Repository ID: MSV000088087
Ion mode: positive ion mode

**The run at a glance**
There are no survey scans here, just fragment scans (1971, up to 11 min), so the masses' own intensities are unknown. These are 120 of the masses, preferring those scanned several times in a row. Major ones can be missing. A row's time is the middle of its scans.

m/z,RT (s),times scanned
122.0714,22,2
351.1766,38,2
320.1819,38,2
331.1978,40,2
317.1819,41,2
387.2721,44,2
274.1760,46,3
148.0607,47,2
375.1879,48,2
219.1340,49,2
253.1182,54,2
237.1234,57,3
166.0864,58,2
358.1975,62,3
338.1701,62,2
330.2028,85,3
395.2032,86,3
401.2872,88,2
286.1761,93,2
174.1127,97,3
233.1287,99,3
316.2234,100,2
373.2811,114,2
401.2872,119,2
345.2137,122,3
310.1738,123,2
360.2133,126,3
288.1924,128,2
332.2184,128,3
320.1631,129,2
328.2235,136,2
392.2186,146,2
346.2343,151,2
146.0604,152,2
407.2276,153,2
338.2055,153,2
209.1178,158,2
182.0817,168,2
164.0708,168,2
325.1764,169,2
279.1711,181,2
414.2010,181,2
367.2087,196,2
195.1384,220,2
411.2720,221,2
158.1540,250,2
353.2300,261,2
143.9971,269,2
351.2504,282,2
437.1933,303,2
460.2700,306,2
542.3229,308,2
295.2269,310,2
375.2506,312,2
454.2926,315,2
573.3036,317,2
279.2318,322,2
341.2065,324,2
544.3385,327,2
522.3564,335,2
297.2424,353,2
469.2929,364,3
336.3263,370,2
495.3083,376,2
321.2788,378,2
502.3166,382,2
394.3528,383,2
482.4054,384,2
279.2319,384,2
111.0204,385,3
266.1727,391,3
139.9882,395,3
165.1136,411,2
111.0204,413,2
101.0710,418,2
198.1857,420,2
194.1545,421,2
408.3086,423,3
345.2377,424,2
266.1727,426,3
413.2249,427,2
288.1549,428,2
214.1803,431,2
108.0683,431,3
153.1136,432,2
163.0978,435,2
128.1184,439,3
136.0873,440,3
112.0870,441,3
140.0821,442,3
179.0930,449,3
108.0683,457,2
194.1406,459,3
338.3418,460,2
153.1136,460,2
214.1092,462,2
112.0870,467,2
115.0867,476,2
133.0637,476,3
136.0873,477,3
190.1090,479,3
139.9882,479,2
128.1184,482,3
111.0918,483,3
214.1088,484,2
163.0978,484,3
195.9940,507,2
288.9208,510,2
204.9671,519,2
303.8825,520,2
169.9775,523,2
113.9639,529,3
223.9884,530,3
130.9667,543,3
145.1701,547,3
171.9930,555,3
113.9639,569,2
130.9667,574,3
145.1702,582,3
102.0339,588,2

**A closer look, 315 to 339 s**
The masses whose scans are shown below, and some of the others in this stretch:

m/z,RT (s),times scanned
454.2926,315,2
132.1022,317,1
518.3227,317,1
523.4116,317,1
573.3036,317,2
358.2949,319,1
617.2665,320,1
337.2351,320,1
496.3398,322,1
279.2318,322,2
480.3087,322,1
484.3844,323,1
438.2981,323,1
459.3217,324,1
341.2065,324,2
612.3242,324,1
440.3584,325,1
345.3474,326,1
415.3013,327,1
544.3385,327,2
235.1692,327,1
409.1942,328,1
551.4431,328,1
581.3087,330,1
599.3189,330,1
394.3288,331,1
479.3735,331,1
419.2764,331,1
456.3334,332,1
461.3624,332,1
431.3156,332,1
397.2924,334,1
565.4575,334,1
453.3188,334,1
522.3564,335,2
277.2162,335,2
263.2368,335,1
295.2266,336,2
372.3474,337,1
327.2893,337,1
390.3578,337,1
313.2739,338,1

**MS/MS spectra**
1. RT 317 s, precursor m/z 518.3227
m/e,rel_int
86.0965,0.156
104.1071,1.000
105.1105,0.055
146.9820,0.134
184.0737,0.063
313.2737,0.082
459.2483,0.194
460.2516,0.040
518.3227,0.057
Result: Lipid LPC 16:0 (C24H50NO7P, [M+Na]+), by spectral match.
Peaks: 518.3227 C24H50NNaO7P+ (precursor); 459.2483 C21H41NaO7P+ (loss of C3H9N); 313.2737 C19H37O3+; 146.9820 C2H5NaO4P+; 104.1071 C5H14NO+; 86.0965 C5H12N+

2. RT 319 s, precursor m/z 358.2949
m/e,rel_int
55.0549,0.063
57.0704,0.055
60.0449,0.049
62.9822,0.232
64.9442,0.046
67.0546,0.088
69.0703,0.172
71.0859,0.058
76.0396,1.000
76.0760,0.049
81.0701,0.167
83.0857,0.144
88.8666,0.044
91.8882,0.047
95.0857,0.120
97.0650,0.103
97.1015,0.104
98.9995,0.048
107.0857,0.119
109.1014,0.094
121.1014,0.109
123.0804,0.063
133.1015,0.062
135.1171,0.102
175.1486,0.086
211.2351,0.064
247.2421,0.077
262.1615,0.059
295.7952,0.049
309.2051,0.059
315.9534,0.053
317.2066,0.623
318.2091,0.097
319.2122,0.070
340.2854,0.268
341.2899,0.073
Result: The ion is C20H40NO4+. Class: Carboxylic acids and derivatives.
Peaks: 340.2854 C20H38NO3+ (loss of H2O); 247.2421 C18H31+; 175.1486 C13H19+; 135.1171 C10H15+; 133.1015 C10H13+; 123.0804 C8H11O+; 121.1014 C9H13+; 109.1014 C8H13+; 107.0857 C8H11+; 97.1015 C7H13+; 97.0650 C6H9O+; 95.0857 C7H11+; 83.0857 C6H11+; 81.0701 C6H9+; 76.0760 C3H10NO+; 76.0396 C2H6NO2+; 71.0859 C5H11+; 69.0703 C5H9+; 67.0546 C5H7+; 60.0449 C2H6NO+; 57.0704 C4H9+; 55.0549 C4H7+

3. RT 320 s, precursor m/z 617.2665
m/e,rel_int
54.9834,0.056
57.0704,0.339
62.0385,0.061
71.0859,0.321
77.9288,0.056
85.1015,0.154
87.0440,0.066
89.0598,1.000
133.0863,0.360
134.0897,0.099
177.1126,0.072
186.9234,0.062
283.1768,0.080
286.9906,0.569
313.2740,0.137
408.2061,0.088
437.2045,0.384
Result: Mass differences fit C6H12O6 to 437.2045. Tentative formulas, best first: C26H41N4O13+ 0.59. Under C26H41N4O13+: fragments: 437.2045 C20H29N4O7+, 313.2740 C19H37O3+, 283.1768 C13H23N4O3+, 177.1126 C8H17O4+, 133.0863 C6H13O3+, 89.0598 C4H9O2+, 87.0440 C4H7O2+, 85.1015 C6H13+, 71.0859 C5H11+, 57.0704 C4H9+. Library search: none.

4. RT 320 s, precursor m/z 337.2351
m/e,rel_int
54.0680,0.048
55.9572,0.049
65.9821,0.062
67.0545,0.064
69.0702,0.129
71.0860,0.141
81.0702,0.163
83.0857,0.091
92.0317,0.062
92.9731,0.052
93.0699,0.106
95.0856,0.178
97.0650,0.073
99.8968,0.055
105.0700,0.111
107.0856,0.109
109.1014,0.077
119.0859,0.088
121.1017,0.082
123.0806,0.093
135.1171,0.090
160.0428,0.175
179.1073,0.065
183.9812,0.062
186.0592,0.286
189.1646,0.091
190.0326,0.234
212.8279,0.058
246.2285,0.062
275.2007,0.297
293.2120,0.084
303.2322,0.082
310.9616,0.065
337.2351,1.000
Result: Best ion formula, uncertain: C18H34NaO4+. This ion alone may not settle the call.

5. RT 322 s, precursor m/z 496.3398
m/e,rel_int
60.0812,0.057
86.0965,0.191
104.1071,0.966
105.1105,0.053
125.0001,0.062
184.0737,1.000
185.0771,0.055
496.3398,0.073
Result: Elutes with scan 1, and together they fit one molecule, C24H50NO7P, as [M+Na]+ there and [M+H]+ here. Lipid: LPC 16:0 (C24H50NO7P, [M+H]+).
Peaks: 496.3398 C24H51NO7P+ (precursor); 184.0737 C5H15NO4P+; 125.0001 C2H6O4P+; 104.1071 C5H14NO+; 86.0965 C5H12N+; 60.0812 C3H10N+

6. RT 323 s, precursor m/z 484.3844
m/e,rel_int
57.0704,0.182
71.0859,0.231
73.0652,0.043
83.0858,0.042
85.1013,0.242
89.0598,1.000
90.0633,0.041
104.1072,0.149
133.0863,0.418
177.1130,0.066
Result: Tentatively CCCCCCCCCCOCCOCCOCCOCCOCCOCCOCCO or a related isomer (C24H50O8, [M+NH4]+). Class: Organooxygen compounds.
Peaks: 177.1130 C8H17O4+; 133.0863 C6H13O3+; 89.0598 C4H9O2+; 85.1013 C6H13+; 83.0858 C6H11+; 73.0652 C4H9O+; 71.0859 C5H11+; 57.0704 C4H9+

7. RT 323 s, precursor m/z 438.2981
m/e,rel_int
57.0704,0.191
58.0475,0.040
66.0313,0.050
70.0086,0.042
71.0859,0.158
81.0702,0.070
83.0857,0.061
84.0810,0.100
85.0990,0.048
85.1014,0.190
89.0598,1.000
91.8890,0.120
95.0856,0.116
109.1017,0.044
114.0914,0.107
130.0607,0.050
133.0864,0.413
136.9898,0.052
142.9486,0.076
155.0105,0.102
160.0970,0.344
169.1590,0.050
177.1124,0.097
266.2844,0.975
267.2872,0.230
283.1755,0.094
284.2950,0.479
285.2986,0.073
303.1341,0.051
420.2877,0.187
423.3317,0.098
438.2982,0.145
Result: Probably LPE O-16:1, C21H44NO6P, as [M+H]+.
Peaks: 438.2982 C21H45NO6P+ (precursor); 420.2877 C21H43NO5P+ (loss of H2O); 284.2950 C18H38NO+; 266.2844 C18H36N+; 169.1590 C11H21O+; 160.0970 C7H14NO3+; 155.0105 C3H8O5P+; 114.0914 C6H12NO+; 109.1017 C8H13+; 95.0856 C7H11+; 85.1014 C6H13+; 84.0810 C5H10N+; 83.0857 C6H11+; 81.0702 C6H9+; 71.0859 C5H11+; 57.0704 C4H9+

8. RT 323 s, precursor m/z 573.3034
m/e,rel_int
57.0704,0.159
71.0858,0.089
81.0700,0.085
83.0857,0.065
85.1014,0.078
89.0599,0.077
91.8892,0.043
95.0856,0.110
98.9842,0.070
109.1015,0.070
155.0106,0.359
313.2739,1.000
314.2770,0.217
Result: Probably LPI 16:0, C25H49O12P, as [M+H]+.
Peaks: 313.2739 C19H37O3+; 155.0106 C3H8O5P+; 109.1015 C8H13+; 98.9842 H4O4P+; 95.0856 C7H11+; 89.0599 C4H9O2+; 85.1014 C6H13+; 83.0857 C6H11+; 81.0700 C6H9+; 71.0858 C5H11+; 57.0704 C4H9+

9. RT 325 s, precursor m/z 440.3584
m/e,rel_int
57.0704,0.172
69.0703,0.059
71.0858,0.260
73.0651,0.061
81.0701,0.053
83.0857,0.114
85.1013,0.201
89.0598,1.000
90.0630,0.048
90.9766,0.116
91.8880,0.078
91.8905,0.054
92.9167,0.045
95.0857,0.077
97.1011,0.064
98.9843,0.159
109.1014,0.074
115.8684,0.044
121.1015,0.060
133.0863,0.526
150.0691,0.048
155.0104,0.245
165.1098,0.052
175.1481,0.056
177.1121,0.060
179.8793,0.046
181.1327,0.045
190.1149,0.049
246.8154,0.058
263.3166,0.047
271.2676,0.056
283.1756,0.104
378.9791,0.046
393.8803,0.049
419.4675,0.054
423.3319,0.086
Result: Tentatively CCCCCCCCCCOCCOCCOCCOCCOCCOCCO or a related isomer (C22H46O7, [M+NH4]+). Class: Organooxygen compounds.
Peaks: 423.3319 C22H47O7+ (loss of NH3); 283.1756 C12H27O7+; 177.1121 C8H17O4+; 175.1481 C13H19+; 133.0863 C6H13O3+; 121.1015 C9H13+; 109.1014 C8H13+; 97.1011 C7H13+; 95.0857 C7H11+; 89.0598 C4H9O2+; 85.1013 C6H13+; 83.0857 C6H11+; 81.0701 C6H9+; 73.0651 C4H9O+; 71.0858 C5H11+; 69.0703 C5H9+; 57.0704 C4H9+
Possible structures for C22H46O7 [M+NH4]+ (probability): CCCCCCCCCCOCCOCCOCCOCCOCCOCCO 0.43; CC(C)CCCCCCCOCCOCCOCCOCCOCCOCCO 0.04; something else 0.53

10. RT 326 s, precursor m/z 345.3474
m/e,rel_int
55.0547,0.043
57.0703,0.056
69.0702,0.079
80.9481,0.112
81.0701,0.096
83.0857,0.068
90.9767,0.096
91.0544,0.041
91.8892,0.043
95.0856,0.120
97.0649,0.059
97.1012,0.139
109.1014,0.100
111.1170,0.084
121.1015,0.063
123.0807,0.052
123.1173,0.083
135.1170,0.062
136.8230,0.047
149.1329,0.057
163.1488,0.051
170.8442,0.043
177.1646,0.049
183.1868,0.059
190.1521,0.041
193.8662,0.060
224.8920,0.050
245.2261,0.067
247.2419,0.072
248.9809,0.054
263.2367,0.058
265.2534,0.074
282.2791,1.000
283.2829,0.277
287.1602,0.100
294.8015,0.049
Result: Low-mass fragments fit 135.1170 C10H15+, 123.1173 C9H15+, 123.0807 C8H11O+, 121.1015 C9H13+, 111.1170 C8H15+, 109.1014 C8H13+, 97.1012 C7H13+, 97.0649 C6H9O+, 95.0856 C7H11+, 83.0857 C6H11+, 81.0701 C6H9+, 69.0702 C5H9+, 57.0703 C4H9+. Tentative formulas, best first: C20H45N2O2+ 0.19. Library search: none.

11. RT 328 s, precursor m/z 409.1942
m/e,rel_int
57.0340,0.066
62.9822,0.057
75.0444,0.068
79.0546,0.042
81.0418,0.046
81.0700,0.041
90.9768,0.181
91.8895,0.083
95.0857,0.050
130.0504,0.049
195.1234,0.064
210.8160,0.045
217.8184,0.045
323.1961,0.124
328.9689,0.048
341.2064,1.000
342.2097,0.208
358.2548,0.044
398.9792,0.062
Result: Low-mass fragments fit 75.0444 C3H7O2+, 57.0340 C3H5O+. No formula scored well. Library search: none.

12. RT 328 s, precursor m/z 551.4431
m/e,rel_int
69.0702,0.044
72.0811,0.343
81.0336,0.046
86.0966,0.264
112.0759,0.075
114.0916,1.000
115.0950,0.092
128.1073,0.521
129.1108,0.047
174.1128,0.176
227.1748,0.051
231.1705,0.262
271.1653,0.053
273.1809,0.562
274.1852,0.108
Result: Low-mass fragments fit 174.1128 C8H16NO3+, 128.1073 C7H14NO+, 114.0916 C6H12NO+, 112.0759 C6H10NO+, 86.0966 C5H12N+, 72.0811 C4H10N+. Tentative formulas, best first: C32H59N2O5+ 0.27. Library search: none.

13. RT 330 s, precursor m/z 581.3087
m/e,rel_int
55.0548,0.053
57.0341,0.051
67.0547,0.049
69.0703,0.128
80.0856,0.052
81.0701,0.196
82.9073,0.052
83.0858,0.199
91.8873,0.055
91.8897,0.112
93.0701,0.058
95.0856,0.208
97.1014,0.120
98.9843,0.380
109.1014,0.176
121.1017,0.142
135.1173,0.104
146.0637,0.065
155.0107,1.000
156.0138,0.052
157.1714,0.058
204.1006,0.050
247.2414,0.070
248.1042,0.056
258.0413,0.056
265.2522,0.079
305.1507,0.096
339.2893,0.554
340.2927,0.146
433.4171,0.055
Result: Tentatively the lipid LPI 18:1 (C27H51O12P, [M+H-H2O]+).
Peaks: 339.2893 C21H39O3+; 305.1507 C14H26O5P+; 265.2522 C18H33O+; 155.0107 C3H8O5P+; 135.1173 C10H15+; 121.1017 C9H13+; 109.1014 C8H13+; 98.9843 H4O4P+; 97.1014 C7H13+; 95.0856 C7H11+; 93.0701 C7H9+; 83.0858 C6H11+; 81.0701 C6H9+; 69.0703 C5H9+; 67.0547 C5H7+; 57.0341 C3H5O+; 55.0548 C4H7+

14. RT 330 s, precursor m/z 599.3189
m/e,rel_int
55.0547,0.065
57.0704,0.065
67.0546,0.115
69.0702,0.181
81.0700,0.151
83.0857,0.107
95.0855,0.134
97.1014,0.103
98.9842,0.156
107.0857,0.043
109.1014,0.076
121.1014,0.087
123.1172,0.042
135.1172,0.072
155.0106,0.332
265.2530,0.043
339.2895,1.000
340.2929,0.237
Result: Comes out with scan 13, and together they fit one molecule, C27H51O12P, as [M+H-H2O]+ there and [M+H]+ here. [M+H]+ of LPI 18:1, C27H51O12P.
Peaks: 339.2895 C21H39O3+; 265.2530 C18H33O+; 155.0106 C3H8O5P+; 135.1172 C10H15+; 123.1172 C9H15+; 121.1014 C9H13+; 109.1014 C8H13+; 107.0857 C8H11+; 98.9842 H4O4P+; 97.1014 C7H13+; 95.0855 C7H11+; 83.0857 C6H11+; 81.0700 C6H9+; 69.0702 C5H9+; 67.0546 C5H7+; 57.0704 C4H9+; 55.0547 C4H7+

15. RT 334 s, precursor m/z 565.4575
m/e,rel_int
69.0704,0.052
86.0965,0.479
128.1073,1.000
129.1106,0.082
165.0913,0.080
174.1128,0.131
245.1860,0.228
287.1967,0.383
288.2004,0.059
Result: Tentative formulas, best first: C33H61N2O5+ 0.75. Under C33H61N2O5+: fragment formulas: 287.1967 C14H27N2O4+, 245.1860 C12H25N2O3+, 174.1128 C8H16NO3+, 165.0913 C10H13O2+, 128.1073 C7H14NO+, 86.0965 C5H12N+, 69.0704 C5H9+. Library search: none.

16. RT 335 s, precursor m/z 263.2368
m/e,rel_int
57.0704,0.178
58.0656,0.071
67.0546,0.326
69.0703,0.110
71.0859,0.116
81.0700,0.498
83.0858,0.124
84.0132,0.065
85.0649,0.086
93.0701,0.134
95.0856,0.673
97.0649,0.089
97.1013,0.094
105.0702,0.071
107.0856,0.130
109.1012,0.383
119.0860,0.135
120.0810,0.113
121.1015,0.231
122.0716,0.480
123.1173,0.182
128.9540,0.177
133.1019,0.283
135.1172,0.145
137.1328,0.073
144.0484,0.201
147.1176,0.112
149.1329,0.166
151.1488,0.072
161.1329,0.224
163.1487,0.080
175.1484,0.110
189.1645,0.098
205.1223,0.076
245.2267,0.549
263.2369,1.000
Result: Mass differences fit H2O to 245.2267. Low-mass fragments fit 163.1487 C12H19+, 161.1329 C12H17+, 151.1488 C11H19+, 149.1329 C11H17+, 147.1176 C11H15+, 137.1328 C10H17+, 135.1172 C10H15+, 133.1019 C10H13+, 123.1173 C9H15+, 121.1015 C9H13+, 119.0860 C9H11+, 109.1012 C8H13+, 107.0856 C8H11+, 105.0702 C8H9+, 97.1013 C7H13+, 97.0649 C6H9O+, 95.0856 C7H11+, 93.0701 C7H9+, 85.0649 C5H9O+, 83.0858 C6H11+, 81.0700 C6H9+, 71.0859 C5H11+, 69.0703 C5H9+, 67.0546 C5H7+, 58.0656 C3H8N+, 57.0704 C4H9+. No formula scored well. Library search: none.

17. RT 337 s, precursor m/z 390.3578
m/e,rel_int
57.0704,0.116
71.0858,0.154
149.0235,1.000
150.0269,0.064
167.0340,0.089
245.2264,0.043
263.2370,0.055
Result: The ion is C22H48NO4+.

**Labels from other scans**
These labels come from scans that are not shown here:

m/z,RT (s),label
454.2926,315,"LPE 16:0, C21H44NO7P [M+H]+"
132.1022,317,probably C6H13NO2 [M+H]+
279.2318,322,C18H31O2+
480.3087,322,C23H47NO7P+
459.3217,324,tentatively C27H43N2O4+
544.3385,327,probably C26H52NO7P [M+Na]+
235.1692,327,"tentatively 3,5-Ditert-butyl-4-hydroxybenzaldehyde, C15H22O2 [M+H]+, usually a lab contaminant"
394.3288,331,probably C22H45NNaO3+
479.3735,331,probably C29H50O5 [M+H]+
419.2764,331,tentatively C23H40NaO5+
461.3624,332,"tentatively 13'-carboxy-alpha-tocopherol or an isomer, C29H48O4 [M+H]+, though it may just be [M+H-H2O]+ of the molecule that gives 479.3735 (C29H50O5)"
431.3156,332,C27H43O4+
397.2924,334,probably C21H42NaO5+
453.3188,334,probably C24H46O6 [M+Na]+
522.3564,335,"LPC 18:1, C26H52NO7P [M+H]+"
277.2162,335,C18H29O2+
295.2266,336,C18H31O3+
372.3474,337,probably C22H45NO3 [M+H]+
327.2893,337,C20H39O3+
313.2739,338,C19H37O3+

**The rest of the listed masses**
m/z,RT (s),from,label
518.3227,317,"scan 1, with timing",probably [M+Na]+ of the molecule that gives 496.3398 (LPC 16:0)
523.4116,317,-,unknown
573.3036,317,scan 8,"likely LPI 16:0, C25H49O12P [M+H]+"
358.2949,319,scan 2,C20H40NO4+
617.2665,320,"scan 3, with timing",probably [M+2Na-H]+ of the molecule that gives 573.3036 (likely LPI 16:0)
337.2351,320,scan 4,tentatively C18H34NaO4+
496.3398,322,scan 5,"LPC 16:0, C24H50NO7P [M+H]+"
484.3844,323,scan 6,"tentatively CCCCCCCCCCOCCOCCOCCOCCOCCOCCOCCO or an isomer, C24H50O8 [M+NH4]+, usually a lab contaminant"
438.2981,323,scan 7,"likely LPE O-16:1, C21H44NO6P [M+H]+"
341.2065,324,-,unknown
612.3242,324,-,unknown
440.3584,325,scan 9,"tentatively CCCCCCCCCCOCCOCCOCCOCCOCCOCCO or an isomer, C22H46O7 [M+NH4]+, usually a lab contaminant"
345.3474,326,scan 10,unknown
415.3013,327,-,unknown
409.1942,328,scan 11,unknown
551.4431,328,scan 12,unknown
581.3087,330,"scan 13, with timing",probably [M+H-H2O]+ of the molecule that gives 599.3189 (LPI 18:1)
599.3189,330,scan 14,"LPI 18:1, C27H51O12P [M+H]+"
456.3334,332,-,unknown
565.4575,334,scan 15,unknown
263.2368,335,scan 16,unknown
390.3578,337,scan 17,probably C22H48NO4+

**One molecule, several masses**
- At 317 s, 2 masses probably come from one molecule, likely LPI 16:0 (C25H49O12P): 573.3036 [M+H]+ and 617.2665 [M+2Na-H]+.
- At 322 s, 2 masses probably come from one molecule, LPC 16:0 (C24H50NO7P): 496.3398 [M+H]+ and 518.3227 [M+Na]+.
- At 330 s, 2 masses probably come from one molecule, LPI 18:1 (C27H51O12P): 599.3189 [M+H]+ and 581.3087 [M+H-H2O]+.